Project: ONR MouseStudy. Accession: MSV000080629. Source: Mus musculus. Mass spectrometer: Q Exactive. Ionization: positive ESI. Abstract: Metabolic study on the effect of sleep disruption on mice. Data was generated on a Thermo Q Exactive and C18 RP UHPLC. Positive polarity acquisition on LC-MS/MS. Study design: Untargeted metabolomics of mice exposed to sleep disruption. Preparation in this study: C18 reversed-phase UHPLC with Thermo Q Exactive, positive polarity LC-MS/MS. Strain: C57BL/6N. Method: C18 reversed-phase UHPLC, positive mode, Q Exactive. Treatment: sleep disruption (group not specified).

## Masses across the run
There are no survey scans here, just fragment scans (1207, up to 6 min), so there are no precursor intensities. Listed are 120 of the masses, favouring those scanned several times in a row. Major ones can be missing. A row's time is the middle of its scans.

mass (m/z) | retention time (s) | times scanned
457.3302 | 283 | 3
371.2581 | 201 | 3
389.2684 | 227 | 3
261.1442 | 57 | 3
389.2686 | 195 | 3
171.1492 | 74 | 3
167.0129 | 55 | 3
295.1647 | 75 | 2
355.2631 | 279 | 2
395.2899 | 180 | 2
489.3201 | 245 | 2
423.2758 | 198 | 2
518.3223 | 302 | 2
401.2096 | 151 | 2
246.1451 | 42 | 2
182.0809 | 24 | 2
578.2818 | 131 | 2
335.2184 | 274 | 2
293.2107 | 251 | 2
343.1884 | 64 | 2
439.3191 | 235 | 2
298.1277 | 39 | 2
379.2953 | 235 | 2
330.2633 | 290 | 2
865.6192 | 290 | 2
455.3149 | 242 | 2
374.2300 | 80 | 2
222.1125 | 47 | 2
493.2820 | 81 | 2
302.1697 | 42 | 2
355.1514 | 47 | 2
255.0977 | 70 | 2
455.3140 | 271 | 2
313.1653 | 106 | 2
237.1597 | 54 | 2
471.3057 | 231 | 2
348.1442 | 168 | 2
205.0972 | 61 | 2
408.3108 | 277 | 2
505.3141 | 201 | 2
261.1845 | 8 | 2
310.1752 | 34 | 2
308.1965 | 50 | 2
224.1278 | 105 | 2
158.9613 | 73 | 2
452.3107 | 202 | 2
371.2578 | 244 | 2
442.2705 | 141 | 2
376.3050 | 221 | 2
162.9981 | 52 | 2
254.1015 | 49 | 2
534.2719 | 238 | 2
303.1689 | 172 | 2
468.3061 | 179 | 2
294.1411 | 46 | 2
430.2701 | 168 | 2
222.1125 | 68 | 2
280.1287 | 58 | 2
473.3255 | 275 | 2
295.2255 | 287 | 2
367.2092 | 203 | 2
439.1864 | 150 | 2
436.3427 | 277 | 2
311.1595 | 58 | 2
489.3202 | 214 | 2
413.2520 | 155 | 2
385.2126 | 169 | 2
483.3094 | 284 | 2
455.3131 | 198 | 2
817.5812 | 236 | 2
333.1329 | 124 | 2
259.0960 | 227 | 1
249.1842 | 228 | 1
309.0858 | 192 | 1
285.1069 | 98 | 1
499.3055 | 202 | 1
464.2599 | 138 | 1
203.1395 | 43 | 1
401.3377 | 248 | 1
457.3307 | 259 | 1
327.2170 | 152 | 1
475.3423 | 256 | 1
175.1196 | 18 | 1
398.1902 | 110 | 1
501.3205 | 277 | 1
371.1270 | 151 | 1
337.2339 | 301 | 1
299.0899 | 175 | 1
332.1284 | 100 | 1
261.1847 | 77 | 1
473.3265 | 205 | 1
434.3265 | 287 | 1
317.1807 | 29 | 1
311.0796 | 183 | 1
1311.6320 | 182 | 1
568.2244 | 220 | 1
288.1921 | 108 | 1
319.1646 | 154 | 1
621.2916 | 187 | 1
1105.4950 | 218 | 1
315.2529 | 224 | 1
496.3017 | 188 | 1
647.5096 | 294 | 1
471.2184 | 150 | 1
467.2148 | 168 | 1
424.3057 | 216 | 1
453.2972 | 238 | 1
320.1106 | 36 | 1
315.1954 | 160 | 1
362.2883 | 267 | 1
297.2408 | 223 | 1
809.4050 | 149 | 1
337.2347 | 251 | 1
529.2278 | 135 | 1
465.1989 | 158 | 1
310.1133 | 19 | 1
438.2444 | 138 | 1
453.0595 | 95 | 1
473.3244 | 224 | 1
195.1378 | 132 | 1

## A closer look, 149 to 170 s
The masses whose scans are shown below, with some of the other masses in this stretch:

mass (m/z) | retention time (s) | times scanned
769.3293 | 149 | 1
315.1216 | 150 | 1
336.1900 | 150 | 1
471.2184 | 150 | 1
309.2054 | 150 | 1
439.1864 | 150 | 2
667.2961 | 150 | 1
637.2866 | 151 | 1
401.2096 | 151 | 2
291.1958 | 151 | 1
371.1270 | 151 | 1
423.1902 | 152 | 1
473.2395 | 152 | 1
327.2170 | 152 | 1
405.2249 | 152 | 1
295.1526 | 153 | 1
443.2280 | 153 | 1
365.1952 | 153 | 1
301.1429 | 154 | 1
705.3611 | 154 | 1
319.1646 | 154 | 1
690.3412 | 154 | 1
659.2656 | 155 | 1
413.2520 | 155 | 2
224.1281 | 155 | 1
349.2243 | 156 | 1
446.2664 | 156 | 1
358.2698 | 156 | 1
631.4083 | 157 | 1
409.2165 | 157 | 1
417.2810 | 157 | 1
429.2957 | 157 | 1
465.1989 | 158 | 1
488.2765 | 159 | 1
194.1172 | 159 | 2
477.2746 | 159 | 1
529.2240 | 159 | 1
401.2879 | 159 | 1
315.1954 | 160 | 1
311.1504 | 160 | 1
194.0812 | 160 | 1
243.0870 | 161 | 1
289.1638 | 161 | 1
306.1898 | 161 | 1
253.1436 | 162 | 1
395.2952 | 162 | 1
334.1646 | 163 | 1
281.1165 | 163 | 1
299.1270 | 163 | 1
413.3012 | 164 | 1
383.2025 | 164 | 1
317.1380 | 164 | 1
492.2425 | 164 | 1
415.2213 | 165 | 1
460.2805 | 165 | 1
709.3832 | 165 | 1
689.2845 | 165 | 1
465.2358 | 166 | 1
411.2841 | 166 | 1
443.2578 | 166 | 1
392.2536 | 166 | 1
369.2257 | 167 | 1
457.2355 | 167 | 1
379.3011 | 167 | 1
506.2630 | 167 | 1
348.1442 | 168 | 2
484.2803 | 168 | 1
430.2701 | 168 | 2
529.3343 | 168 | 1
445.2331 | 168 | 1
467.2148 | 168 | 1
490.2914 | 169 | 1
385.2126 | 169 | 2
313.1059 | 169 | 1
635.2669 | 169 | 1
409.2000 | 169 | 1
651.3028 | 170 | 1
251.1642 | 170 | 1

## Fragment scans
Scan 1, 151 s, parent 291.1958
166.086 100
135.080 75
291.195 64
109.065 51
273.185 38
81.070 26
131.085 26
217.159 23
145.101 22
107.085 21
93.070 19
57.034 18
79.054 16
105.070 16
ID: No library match. No formula scored well. Precursor loses H2O to 273.185. Fragments with one fitting formula: 145.101 C11H13+, 131.085 C10H11+, 107.085 C8H11+, 105.070 C8H9+, 93.070 C7H9+, 81.070 C6H9+, 79.054 C6H7+, 57.034 C3H5O+.

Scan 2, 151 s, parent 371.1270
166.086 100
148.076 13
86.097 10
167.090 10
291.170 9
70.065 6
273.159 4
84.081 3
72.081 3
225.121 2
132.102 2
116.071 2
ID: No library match. Candidate ion formulas, none certain: C16H23N2O6S+ 0.22. Fragments with one fitting formula: 86.097 C5H12N+, 70.065 C4H8N+.

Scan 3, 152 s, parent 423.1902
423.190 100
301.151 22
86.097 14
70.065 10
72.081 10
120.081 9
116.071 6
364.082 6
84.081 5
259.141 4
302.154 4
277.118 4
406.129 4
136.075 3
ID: Best ion formula, uncertain: C22H28N2NaO5+. This ion alone may not settle the call.
Peaks: 423.190 C22H28N2NaO5+ precursor | 301.151 C15H22N2NaO3+ loss of C7H6O2 | 259.141 C13H20N2NaO2+ loss of C9H8O3 | 136.075 C8H10NO+ | 120.081 C8H10N+ | 116.071 C5H10NO2+ | 86.097 C5H12N+ | 84.081 C5H10N+ | 72.081 C4H10N+ | 70.065 C4H8N+

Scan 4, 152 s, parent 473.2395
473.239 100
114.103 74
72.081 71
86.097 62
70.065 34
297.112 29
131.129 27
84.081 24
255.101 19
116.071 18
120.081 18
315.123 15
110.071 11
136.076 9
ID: C24H33N4O6+; most likely C24H32N4O6 as [M+H]+. No structure assigned. This scan alone may not settle the call.
Peaks: 473.239 C24H33N4O6+ precursor | 315.123 C18H19O5+ loss of C6H14N4O | 297.112 C18H17O4+ loss of C6H16N4O2 | 255.101 C16H15O3+ | 136.076 C8H10NO+ | 131.129 C5H15N4+ | 120.081 C8H10N+ | 116.071 C5H10NO2+ | 114.103 C5H12N3+ | 110.071 C5H8N3+ | 86.097 C5H12N+ | 84.081 C5H10N+ | 72.081 C4H10N+ | 70.065 C4H8N+

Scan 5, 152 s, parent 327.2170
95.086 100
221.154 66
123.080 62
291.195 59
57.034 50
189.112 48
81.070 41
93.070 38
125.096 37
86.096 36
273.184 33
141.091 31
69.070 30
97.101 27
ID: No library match. No formula scored well. Precursor loses 2 H2O to 291.195, 3 H2O to 273.184. Fragments with one fitting formula: 97.101 C7H13+, 95.086 C7H11+, 93.070 C7H9+, 86.096 C5H12N+, 81.070 C6H9+, 69.070 C5H9+, 57.034 C3H5O+. Possible markers: 86.096 (leucine or isoleucine immonium).

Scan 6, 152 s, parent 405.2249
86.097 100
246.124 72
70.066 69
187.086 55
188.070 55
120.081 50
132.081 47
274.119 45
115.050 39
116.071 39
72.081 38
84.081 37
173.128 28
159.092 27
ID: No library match. No formula scored well. Fragments with one fitting formula: 159.092 C10H11N2+, 132.081 C9H10N+, 120.081 C8H10N+, 116.071 C5H10NO2+, 86.097 C5H12N+, 84.081 C5H10N+, 72.081 C4H10N+, 70.066 C4H8N+. Possible markers: 159.092 (tryptophan immonium), 120.081 (phenylalanine immonium), 86.097 (leucine or isoleucine immonium).

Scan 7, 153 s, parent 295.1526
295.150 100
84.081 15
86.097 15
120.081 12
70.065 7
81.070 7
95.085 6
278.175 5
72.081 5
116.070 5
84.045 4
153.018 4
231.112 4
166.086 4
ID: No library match. No formula scored well. Fragments with one fitting formula: 120.081 C8H10N+, 116.070 C5H10NO2+, 95.085 C7H11+, 86.097 C5H12N+, 84.081 C5H10N+, 84.045 C4H6NO+, 81.070 C6H9+, 72.081 C4H10N+, 70.065 C4H8N+. Possible markers: 120.081 (phenylalanine immonium), 86.097 (leucine or isoleucine immonium), 84.081 (lysine or pipecolate immonium).

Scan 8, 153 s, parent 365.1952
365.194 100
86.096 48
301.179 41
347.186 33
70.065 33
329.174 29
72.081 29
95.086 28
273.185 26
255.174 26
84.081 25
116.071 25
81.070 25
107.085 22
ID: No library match. Candidate ion formulas, none certain: C21H25N4O2+ 0.14. Precursor loses H2O to 347.186, 2 H2O to 329.174, CH2O2 + H2O to 301.179. Fragments with one fitting formula: 116.071 C5H10NO2+, 107.085 C8H11+, 95.086 C7H11+, 86.096 C5H12N+, 84.081 C5H10N+, 81.070 C6H9+, 72.081 C4H10N+, 70.065 C4H8N+. Possible markers: 86.096 (leucine or isoleucine immonium), 84.081 (lysine or pipecolate immonium), 70.065 (proline immonium).

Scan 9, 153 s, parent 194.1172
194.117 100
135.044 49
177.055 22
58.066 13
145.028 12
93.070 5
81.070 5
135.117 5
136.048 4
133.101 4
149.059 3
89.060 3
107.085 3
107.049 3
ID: Best ion formula, uncertain: C11H16NO2+.
Candidates for C11H16NO2 [M]+, with the chance of each: (4-carboxyphenyl)methyl-trimethylazanium, C[N+](C)(C)Cc1ccc(C(=O)O)cc1, p=16% | not listed, p=84%
Peaks: 194.117 C11H16NO2+ precursor | 149.059 C9H9O2+ loss of C2H7N | 135.117 C10H15+ loss of CHNO2 | 135.044 C8H7O2+ loss of C3H9N | 133.101 C10H13+ loss of CH3NO2 | 107.085 C8H11+ loss of C3H5NO2 | 107.049 C7H7O+ loss of C4H9NO | 93.070 C7H9+ loss of C4H7NO2 | 81.070 C6H9+ loss of C5H7NO2 | 58.066 C3H8N+ loss of C8H8O2

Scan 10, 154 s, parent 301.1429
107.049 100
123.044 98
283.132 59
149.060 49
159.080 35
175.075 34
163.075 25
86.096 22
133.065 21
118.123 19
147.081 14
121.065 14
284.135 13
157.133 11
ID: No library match. No formula scored well. Precursor loses H2O to 283.132. Fragments with one fitting formula: 118.123 C6H16NO+, 86.096 C5H12N+. Possible markers: 86.096 (leucine or isoleucine immonium).

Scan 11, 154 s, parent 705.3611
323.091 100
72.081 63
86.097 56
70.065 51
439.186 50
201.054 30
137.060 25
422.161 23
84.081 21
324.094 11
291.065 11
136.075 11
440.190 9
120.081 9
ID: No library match. No formula scored well. Fragments with one fitting formula: 120.081 C8H10N+, 86.097 C5H12N+, 84.081 C5H10N+, 72.081 C4H10N+, 70.065 C4H8N+. Possible markers: 86.097 (leucine or isoleucine immonium), 84.081 (lysine or pipecolate immonium), 70.065 (proline immonium).

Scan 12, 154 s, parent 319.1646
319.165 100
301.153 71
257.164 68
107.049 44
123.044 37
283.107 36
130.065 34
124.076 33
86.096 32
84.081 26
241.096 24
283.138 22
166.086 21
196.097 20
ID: C17H23N2O4+; most likely C17H22N2O4 as [M+H]+. No structure assigned. This scan alone may not settle the call.
Candidates for C17H22N2O4 [M+H]+, with the chance of each: CCc1c(Cc2[nH]c(C(=O)O)c(C)c2CC)[nH]c(C(=O)O)c1C, p=23% | CN1C(=O)COCC1C(O)c1ccc(NC(=O)C2CCC2)cc1, p=3% | not listed, p=74%
Peaks: 319.165 C17H23N2O4+ precursor | 301.153 C17H21N2O3+ loss of H2O | 257.164 C16H21N2O+ loss of CH2O3 | 241.096 C14H13N2O2+ | 196.097 C10H14NO3+ loss of C7H9NO | 166.086 C9H12NO2+ loss of C8H11NO2 | 130.065 C9H8N+ loss of C8H15NO4 | 124.076 C7H10NO+ loss of C10H13NO3 | 123.044 C7H7O2+ loss of C10H16N2O2 | 107.049 C7H7O+ | 86.096 C5H12N+ | 84.081 C5H10N+

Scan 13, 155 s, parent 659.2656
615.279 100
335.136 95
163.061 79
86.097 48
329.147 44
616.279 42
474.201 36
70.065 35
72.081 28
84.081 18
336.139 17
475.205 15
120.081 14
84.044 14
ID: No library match. No formula scored well. Precursor loses CO2 to 615.279. Fragments with one fitting formula: 120.081 C8H10N+, 86.097 C5H12N+, 84.081 C5H10N+, 84.044 C4H6NO+, 72.081 C4H10N+, 70.065 C4H8N+. Possible markers: 86.097 (leucine or isoleucine immonium), 84.081 (lysine or pipecolate immonium), 70.065 (proline immonium).

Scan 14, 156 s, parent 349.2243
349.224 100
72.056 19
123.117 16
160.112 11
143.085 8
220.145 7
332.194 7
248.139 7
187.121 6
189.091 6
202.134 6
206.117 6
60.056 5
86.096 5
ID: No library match. Candidate ion formulas, none certain: C18H29N4O3+ 0.65; C15H33N4O3S+ 0.08; C21H30N2NaO+ 0.08. Top candidate: [M+H]+ of C18H28N4O3. If C18H29N4O3+: fragment formulas: 248.139 C13H18N3O2+, 220.145 C12H18N3O+, 206.117 C12H16NO2+, 202.134 C12H16N3+, 189.091 C12H13O2+, 160.112 C11H14N+, 143.085 C11H11+, 123.117 C9H15+, 86.096 C5H12N+.

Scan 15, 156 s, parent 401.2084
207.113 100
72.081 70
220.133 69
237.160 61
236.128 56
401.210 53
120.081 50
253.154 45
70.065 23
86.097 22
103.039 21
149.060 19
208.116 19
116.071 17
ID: C22H29N2O5+; most likely C22H28N2O5 as [M+H]+. No structure assigned.
Candidates for C22H28N2O5 [M+H]+, with the chance of each: O=C(CCc1ccc(O)cc1)NCCCCNC(=O)CCc1ccc(O)c(O)c1 (in silico), p=9% | O=C(CCc1cccc(O)c1)NCCCCNC(=O)CCc1ccc(O)c(O)c1 (in silico), p=3% | not listed, p=88%
Peaks: 401.210 C22H29N2O5+ precursor | 253.154 C13H21N2O3+ loss of C9H8O2 | 237.160 C13H21N2O2+ loss of C9H8O3 | 236.128 C13H18NO3+ loss of C9H11NO2 | 220.133 C13H18NO2+ loss of C9H11NO3 | 207.113 C11H15N2O2+ loss of C11H14O3 | 149.060 C9H9O2+ | 120.081 C8H10N+ | 116.071 C5H10NO2+ | 103.039 C4H7O3+ | 86.097 C5H12N+ | 72.081 C4H10N+ | 70.065 C4H8N+

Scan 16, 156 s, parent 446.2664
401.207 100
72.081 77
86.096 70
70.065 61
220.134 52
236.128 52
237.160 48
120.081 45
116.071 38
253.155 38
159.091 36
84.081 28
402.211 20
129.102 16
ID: Best ion formula, uncertain: C24H36N3O5+. This scan alone may not settle the call.
Peaks: 401.207 C22H29N2O5+ loss of C2H7N | 253.155 C13H21N2O3+ loss of C11H15NO2 | 237.160 C13H21N2O2+ | 236.128 C13H18NO3+ | 220.134 C13H18NO2+ | 159.091 C10H11N2+ | 129.102 C6H13N2O+ | 120.081 C8H10N+ | 116.071 C5H10NO2+ | 86.096 C5H12N+ | 84.081 C5H10N+ | 72.081 C4H10N+ | 70.065 C4H8N+

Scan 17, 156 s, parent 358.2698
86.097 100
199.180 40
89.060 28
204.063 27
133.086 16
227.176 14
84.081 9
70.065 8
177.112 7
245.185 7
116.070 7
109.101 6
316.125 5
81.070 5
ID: Tentatively Leu-Leu-Ile, CCC(C)C(NC(=O)C(CC(C)C)NC(=O)C(N)CC(C)C)C(=O)O or a related isomer (C18H35N3O4, [M+H]+).
Peaks: 245.185 C12H25N2O3+ loss of C6H11NO | 227.176 C12H23N2O2+ loss of C6H13NO2 | 199.180 C11H23N2O+ loss of C7H13NO3 | 116.070 C5H10NO2+ | 109.101 C8H13+ | 86.097 C5H12N+ | 84.081 C5H10N+ | 81.070 C6H9+ | 70.065 C4H8N+

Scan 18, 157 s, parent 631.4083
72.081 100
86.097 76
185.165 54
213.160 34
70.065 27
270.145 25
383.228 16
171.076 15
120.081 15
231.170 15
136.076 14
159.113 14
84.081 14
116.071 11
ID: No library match. No formula scored well. Fragments with one fitting formula: 120.081 C8H10N+, 116.071 C5H10NO2+, 86.097 C5H12N+, 84.081 C5H10N+, 72.081 C4H10N+, 70.065 C4H8N+. Possible markers: 86.097 (leucine or isoleucine immonium), 70.065 (proline immonium).

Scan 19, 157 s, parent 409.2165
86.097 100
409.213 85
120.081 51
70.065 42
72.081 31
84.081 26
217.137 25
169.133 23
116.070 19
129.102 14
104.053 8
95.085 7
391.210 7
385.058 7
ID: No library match. Candidate ion formulas, none certain: C17H33N2O9+ 0.40; C21H33N2O4S+ 0.11. Fragments with one fitting formula: 120.081 C8H10N+, 116.070 C5H10NO2+, 95.085 C7H11+, 86.097 C5H12N+, 84.081 C5H10N+, 72.081 C4H10N+, 70.065 C4H8N+. Possible markers: 120.081 (phenylalanine immonium), 86.097 (leucine or isoleucine immonium), 84.081 (lysine or pipecolate immonium).

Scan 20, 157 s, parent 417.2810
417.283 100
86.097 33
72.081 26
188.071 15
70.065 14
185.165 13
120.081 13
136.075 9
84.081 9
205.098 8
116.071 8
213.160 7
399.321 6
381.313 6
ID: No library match. No formula scored well. Fragments with one fitting formula: 120.081 C8H10N+, 116.071 C5H10NO2+, 86.097 C5H12N+, 84.081 C5H10N+, 72.081 C4H10N+, 70.065 C4H8N+. Possible markers: 120.081 (phenylalanine immonium), 86.097 (leucine or isoleucine immonium), 84.081 (lysine or pipecolate immonium).

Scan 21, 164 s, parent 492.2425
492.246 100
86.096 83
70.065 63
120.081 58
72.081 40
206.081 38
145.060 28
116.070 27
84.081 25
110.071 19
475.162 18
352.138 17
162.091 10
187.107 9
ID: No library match. No formula scored well. Fragments with one fitting formula: 145.060 C5H9N2O3+, 120.081 C8H10N+, 116.070 C5H10NO2+, 86.096 C5H12N+, 84.081 C5H10N+, 72.081 C4H10N+, 70.065 C4H8N+. Possible markers: 120.081 (phenylalanine immonium), 86.096 (leucine or isoleucine immonium), 84.081 (lysine or pipecolate immonium).

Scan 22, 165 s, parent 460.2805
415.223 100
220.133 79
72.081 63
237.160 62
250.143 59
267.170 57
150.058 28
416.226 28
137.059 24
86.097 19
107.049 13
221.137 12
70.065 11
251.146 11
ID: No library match. No formula scored well. Precursor loses C2H7N to 415.223. Fragments with one fitting formula: 86.097 C5H12N+, 72.081 C4H10N+, 70.065 C4H8N+. Possible markers: 86.097 (leucine or isoleucine immonium).

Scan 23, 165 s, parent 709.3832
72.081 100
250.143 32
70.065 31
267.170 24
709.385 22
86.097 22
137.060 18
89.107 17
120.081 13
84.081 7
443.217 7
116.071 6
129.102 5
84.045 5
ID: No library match. No formula scored well. Fragments with one fitting formula: 120.081 C8H10N+, 116.071 C5H10NO2+, 89.107 C4H13N2+, 86.097 C5H12N+, 84.081 C5H10N+, 84.045 C4H6NO+, 72.081 C4H10N+, 70.065 C4H8N+. Possible markers: 86.097 (leucine or isoleucine immonium), 70.065 (proline immonium).

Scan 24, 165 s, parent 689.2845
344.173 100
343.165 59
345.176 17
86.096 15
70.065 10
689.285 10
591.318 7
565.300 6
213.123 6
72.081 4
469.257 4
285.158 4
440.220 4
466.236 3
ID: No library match. No formula scored well. Fragments with one fitting formula: 86.096 C5H12N+, 70.065 C4H8N+. Possible markers: 86.096 (leucine or isoleucine immonium).

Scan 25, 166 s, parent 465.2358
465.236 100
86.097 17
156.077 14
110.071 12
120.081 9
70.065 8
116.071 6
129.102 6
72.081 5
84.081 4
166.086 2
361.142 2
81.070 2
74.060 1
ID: C25H34N2NaO5+; most likely C25H34N2O5 as [M+Na]+. No structure assigned. This ion alone may not settle the call.
Peaks: 465.236 C25H34N2NaO5+ precursor | 361.142 C21H22NaO4+ loss of C4H12N2O | 166.086 C9H12NO2+ | 129.102 C6H13N2O+ | 120.081 C8H10N+ | 116.071 C5H10NO2+ | 86.097 C5H12N+ | 84.081 C5H10N+ | 81.070 C6H9+ | 74.060 C3H8NO+ | 72.081 C4H10N+ | 70.065 C4H8N+

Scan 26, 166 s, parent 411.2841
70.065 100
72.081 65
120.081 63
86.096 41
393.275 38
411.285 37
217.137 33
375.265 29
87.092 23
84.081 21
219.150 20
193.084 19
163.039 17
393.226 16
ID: C22H39N2O5+; most likely C22H38N2O5 as [M+H]+. No structure assigned. This scan alone may not settle the call.
Peaks: 411.285 C22H39N2O5+ precursor | 393.275 C22H37N2O4+ loss of H2O | 375.265 C22H35N2O3+ loss of 2 H2O | 219.150 C13H19N2O+ loss of C9H20O4 | 163.039 C9H7O3+ | 120.081 C8H10N+ | 87.092 C4H11N2+ | 86.096 C5H12N+ | 84.081 C5H10N+ | 72.081 C4H10N+ | 70.065 C4H8N+

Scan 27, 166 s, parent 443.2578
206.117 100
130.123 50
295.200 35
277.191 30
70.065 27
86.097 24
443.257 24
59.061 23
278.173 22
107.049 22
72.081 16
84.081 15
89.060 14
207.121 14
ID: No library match. Candidate ion formulas, none certain: C22H39N2O5S+ 0.19; C18H39N2O10+ 0.10. Fragments with one fitting formula: 89.060 C4H9O2+, 86.097 C5H12N+, 84.081 C5H10N+, 72.081 C4H10N+, 70.065 C4H8N+, 59.061 C2H7N2+. Possible markers: 86.097 (leucine or isoleucine immonium), 84.081 (lysine or pipecolate immonium), 70.065 (proline immonium).

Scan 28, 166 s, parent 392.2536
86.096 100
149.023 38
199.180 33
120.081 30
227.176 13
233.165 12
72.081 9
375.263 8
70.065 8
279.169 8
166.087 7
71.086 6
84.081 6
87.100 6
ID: Tentatively Leu-Ile-Phe, CCC(C)C(NC(=O)C(N)CC(C)C)C(=O)NC(Cc1ccccc1)C(=O)O or a related isomer (C21H33N3O4, [M+H]+). Class: Polypeptides.
Peaks: 279.169 C15H23N2O3+ loss of C6H11NO | 233.165 C14H21N2O+ loss of C7H13NO3 | 227.176 C12H23N2O2+ loss of C9H11NO2 | 199.180 C11H23N2O+ loss of C10H11NO3 | 166.087 C9H12NO2+ | 149.023 C8H5O3+ | 120.081 C8H10N+ | 86.096 C5H12N+ | 84.081 C5H10N+ | 72.081 C4H10N+ | 71.086 C5H11+ | 70.065 C4H8N+

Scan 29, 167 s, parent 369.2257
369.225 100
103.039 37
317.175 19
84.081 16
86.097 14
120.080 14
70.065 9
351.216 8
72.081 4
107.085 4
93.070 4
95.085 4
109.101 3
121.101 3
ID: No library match. No formula scored well. Precursor loses H2O to 351.216. Fragments with one fitting formula: 121.101 C9H13+, 120.080 C8H10N+, 109.101 C8H13+, 107.085 C8H11+, 103.039 C4H7O3+, 95.085 C7H11+, 93.070 C7H9+, 86.097 C5H12N+, 84.081 C5H10N+, 72.081 C4H10N+, 70.065 C4H8N+. Possible markers: 120.080 (phenylalanine immonium), 86.097 (leucine or isoleucine immonium), 84.081 (lysine or pipecolate immonium).

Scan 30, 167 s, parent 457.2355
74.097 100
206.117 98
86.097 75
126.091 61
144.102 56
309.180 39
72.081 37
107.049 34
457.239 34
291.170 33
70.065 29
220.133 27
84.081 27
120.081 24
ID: Best ion formula, uncertain: C25H33N2O6+.
Candidates for C25H32N2O6 [M+H]+, with the chance of each: O=C(O)CCCN(CCCNC(=O)CCc1ccc(O)cc1)C(=O)CCc1ccc(O)cc1 (in silico), p=12% | not listed, p=88%
Peaks: 309.180 C16H25N2O4+ loss of C9H8O2 | 291.170 C16H23N2O3+ loss of C9H10O3 | 220.133 C13H18NO2+ | 206.117 C12H16NO2+ | 144.102 C7H14NO2+ | 126.091 C7H12NO+ | 120.081 C8H10N+ | 107.049 C7H7O+ | 86.097 C5H12N+ | 84.081 C5H10N+ | 74.097 C4H12N+ | 72.081 C4H10N+ | 70.065 C4H8N+

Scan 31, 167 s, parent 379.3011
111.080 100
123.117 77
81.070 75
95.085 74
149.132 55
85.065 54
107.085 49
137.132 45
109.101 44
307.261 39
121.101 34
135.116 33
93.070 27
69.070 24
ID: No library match. No formula scored well. Fragments with one fitting formula: 149.132 C11H17+, 137.132 C10H17+, 135.116 C10H15+, 123.117 C9H15+, 121.101 C9H13+, 109.101 C8H13+, 107.085 C8H11+, 95.085 C7H11+, 93.070 C7H9+, 81.070 C6H9+, 69.070 C5H9+.

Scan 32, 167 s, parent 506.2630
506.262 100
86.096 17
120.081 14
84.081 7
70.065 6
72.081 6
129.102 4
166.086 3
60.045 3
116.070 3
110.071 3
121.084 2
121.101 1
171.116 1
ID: Tentatively CC(=O)NCCCCN(CCCNC(=O)CCc1ccc(O)cc1)C(=O)CCc1ccc(O)cc1 (C27H37N3O5, [M+Na]+). This ion alone may not settle the call.
Peaks: 506.262 C27H37N3NaO5+ precursor | 171.116 C13H15+ | 166.086 C9H12NO2+ | 129.102 C6H13N2O+ | 121.101 C9H13+ | 120.081 C8H10N+ | 116.070 C5H10NO2+ | 110.071 C5H8N3+ | 86.096 C5H12N+ | 84.081 C5H10N+ | 72.081 C4H10N+ | 70.065 C4H8N+ | 60.045 C2H6NO+

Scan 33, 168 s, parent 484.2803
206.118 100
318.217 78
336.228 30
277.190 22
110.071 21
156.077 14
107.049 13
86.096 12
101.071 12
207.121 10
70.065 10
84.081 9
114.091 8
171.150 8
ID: Comes out with scan 32, and together they fit one molecule, C27H37N3O5, as [M+Na]+ there and [M+H]+ here. Tentatively CC(=O)NCCCCN(CCCNC(=O)CCc1ccc(O)cc1)C(=O)CCc1ccc(O)cc1 (C27H37N3O5, [M+H]+).
Candidates for C27H37N3O5 [M+H]+, with the chance of each: CC(=O)NCCCCN(CCCNC(=O)CCc1ccc(O)cc1)C(=O)CCc1ccc(O)cc1, p=64% | not listed, p=36%
Peaks: 336.228 C18H30N3O3+ loss of C9H8O2 | 318.217 C18H28N3O2+ loss of C9H10O3 | 277.190 C16H25N2O2+ | 206.118 C12H16NO2+ | 171.150 C9H19N2O+ | 156.077 C6H10N3O2+ | 114.091 C6H12NO+ | 110.071 C5H8N3+ | 107.049 C7H7O+ | 101.071 C4H9N2O+ | 86.096 C5H12N+ | 84.081 C5H10N+ | 70.065 C4H8N+

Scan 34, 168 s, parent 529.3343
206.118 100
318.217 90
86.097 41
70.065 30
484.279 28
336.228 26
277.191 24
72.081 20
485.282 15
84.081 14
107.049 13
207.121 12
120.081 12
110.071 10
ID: Best ion formula, uncertain: C24H45N6O7+. This spectrum alone may not be enough to confirm it.
Peaks: 485.282 C22H39N5O7+• | 484.279 C22H38N5O7+ loss of C2H7N | 336.228 C18H30N3O3+ loss of C6H15N3O4 | 318.217 C18H28N3O2+ | 277.191 C16H25N2O2+ | 206.118 C12H16NO2+ | 120.081 C8H10N+ | 110.071 C5H8N3+ | 107.049 C7H7O+ | 86.097 C5H12N+ | 84.081 C5H10N+ | 72.081 C4H10N+ | 70.065 C4H8N+

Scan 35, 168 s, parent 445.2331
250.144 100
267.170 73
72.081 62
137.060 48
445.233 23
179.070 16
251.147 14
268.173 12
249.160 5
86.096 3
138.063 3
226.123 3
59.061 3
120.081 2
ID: Tentatively JBIR-94, COc1cc(CCC(=O)NCCCCNC(=O)CCc2ccc(O)c(OC)c2)ccc1O (C24H32N2O6, [M+H]+). Class: Phenols.
Candidates for C24H32N2O6 [M+H]+, with the chance of each: JBIR-94, COc1cc(CCC(=O)NCCCCNC(=O)CCc2ccc(O)c(OC)c2)ccc1O, p=70% | not listed, p=30%
Peaks: 445.233 C24H33N2O6+ precursor | 267.170 C14H23N2O3+ loss of C10H10O3 | 250.144 C14H20NO3+ loss of C10H13NO3 | 249.160 C14H21N2O2+ loss of C10H12O4 | 179.070 C10H11O3+ | 137.060 C8H9O2+ | 72.081 C4H10N+

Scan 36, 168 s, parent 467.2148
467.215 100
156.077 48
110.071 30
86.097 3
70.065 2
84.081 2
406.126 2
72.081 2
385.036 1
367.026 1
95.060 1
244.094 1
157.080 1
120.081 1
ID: Elutes with scan 35, and the two masses fit one molecule, C24H32N2O6, as [M+H]+ there and [M+Na]+ here. So this ion is probably C24H32N2NaO6+.

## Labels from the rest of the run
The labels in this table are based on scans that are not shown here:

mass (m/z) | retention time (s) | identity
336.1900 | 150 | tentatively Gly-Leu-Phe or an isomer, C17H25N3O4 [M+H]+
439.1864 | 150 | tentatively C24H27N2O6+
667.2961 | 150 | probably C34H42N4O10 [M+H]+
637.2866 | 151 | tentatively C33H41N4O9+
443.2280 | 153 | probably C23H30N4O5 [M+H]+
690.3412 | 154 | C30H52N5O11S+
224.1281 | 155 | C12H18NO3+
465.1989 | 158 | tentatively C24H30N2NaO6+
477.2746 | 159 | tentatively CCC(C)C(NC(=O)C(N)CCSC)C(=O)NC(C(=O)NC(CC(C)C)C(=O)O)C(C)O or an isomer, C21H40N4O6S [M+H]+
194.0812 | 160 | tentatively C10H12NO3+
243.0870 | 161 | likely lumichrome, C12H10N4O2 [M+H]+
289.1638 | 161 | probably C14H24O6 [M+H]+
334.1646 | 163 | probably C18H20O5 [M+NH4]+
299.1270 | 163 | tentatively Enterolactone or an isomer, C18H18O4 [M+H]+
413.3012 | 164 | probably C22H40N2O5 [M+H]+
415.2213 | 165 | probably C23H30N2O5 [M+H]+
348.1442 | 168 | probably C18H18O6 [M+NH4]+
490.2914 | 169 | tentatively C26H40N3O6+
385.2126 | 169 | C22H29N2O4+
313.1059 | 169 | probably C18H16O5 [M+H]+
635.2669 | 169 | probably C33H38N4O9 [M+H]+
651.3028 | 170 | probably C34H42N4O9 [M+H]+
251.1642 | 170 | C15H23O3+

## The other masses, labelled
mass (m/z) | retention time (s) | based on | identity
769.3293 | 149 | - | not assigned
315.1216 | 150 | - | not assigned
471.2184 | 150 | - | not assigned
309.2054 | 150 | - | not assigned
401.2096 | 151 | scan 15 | probably C22H28N2O5 [M+H]+
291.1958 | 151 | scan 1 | not assigned
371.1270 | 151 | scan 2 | not assigned
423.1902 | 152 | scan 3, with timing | probably [M+Na]+ of the molecule that gives 401.2096 (C22H28N2O5)
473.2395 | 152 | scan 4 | probably C24H32N4O6 [M+H]+
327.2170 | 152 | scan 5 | not assigned
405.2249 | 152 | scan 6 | not assigned
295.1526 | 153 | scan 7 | not assigned
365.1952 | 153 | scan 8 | not assigned
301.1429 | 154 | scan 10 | not assigned
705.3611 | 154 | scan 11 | not assigned
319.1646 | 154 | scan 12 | probably C17H22N2O4 [M+H]+
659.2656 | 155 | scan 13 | not assigned
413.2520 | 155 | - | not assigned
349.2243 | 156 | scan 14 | not assigned
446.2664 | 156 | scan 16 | tentatively C24H36N3O5+
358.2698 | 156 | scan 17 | tentatively Leu-Leu-Ile or an isomer, C18H35N3O4 [M+H]+
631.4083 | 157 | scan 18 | not assigned
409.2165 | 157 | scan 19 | not assigned
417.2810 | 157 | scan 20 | not assigned
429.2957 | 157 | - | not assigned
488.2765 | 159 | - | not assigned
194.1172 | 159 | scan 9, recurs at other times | tentatively C11H16NO2+ (perhaps background, or a peak's tail)
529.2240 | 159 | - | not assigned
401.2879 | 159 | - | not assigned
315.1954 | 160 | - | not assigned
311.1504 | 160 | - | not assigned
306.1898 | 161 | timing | probably [M+NH4]+ of the molecule that gives 289.1638 (C14H24O6)
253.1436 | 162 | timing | probably [M+H-2H2O]+ of the molecule that gives 289.1638 (C14H24O6)
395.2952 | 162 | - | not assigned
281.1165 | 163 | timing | probably [M+H-H2O]+ of the molecule that gives 299.1270 (tentatively Enterolactone or an isomer)
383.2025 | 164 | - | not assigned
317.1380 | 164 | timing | probably [M+H]+ of the molecule that gives 334.1646 (C18H20O5)
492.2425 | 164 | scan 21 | not assigned
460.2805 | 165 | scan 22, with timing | probably [M+NH4]+ of the molecule that gives 465.2358 (C25H34N2O5)
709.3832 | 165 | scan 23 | not assigned
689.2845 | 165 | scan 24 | not assigned
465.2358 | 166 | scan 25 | probably C25H34N2O5 [M+Na]+
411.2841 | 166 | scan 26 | probably C22H38N2O5 [M+H]+
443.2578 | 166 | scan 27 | not assigned
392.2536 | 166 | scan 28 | tentatively Leu-Ile-Phe or an isomer, C21H33N3O4 [M+H]+
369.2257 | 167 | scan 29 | not assigned
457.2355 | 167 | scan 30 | tentatively C25H33N2O6+
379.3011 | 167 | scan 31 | not assigned
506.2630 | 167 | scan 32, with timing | probably [M+Na]+ of the molecule that gives 484.2803 (C27H37N3O5)
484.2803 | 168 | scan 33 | tentatively CC(=O)NCCCCN(CCCNC(=O)CCc1ccc(O)cc1)C(=O)CCc1ccc(O)cc1, C27H37N3O5 [M+H]+
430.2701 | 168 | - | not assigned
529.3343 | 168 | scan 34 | tentatively C24H45N6O7+
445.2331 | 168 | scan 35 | tentatively JBIR-94, C24H32N2O6 [M+H]+
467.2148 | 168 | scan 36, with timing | probably [M+Na]+ of the molecule that gives 445.2331 (tentatively JBIR-94)
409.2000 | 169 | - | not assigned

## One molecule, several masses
- At 151 s, 2 masses probably come from one molecule, C22H28N2O5: 401.2096 [M+H]+ and 423.1902 [M+Na]+.
- At 161 s, 3 masses probably come from one molecule, C14H24O6: 289.1638 [M+H]+, 306.1898 [M+NH4]+ and 253.1436 [M+H-2H2O]+.
- At 163 s, 2 masses probably come from one molecule, C18H20O5: 334.1646 [M+NH4]+ and 317.1380 [M+H]+.
- At 163 s, 2 masses probably come from one molecule, tentatively Enterolactone or an isomer (C18H18O4): 299.1270 [M+H]+ and 281.1165 [M+H-H2O]+.
- At 166 s, 2 masses probably come from one molecule, C25H34N2O5: 465.2358 [M+Na]+ and 460.2805 [M+NH4]+.
- At 168 s, 2 masses probably come from one molecule, tentatively CC(=O)NCCCCN(CCCNC(=O)CCc1ccc(O)cc1)C(=O)CCc1ccc(O)cc1 (C27H37N3O5): 484.2803 [M+H]+ and 506.2630 [M+Na]+.
- At 168 s, 2 masses probably come from one molecule, tentatively JBIR-94 (C24H32N2O6): 445.2331 [M+H]+ and 467.2148 [M+Na]+.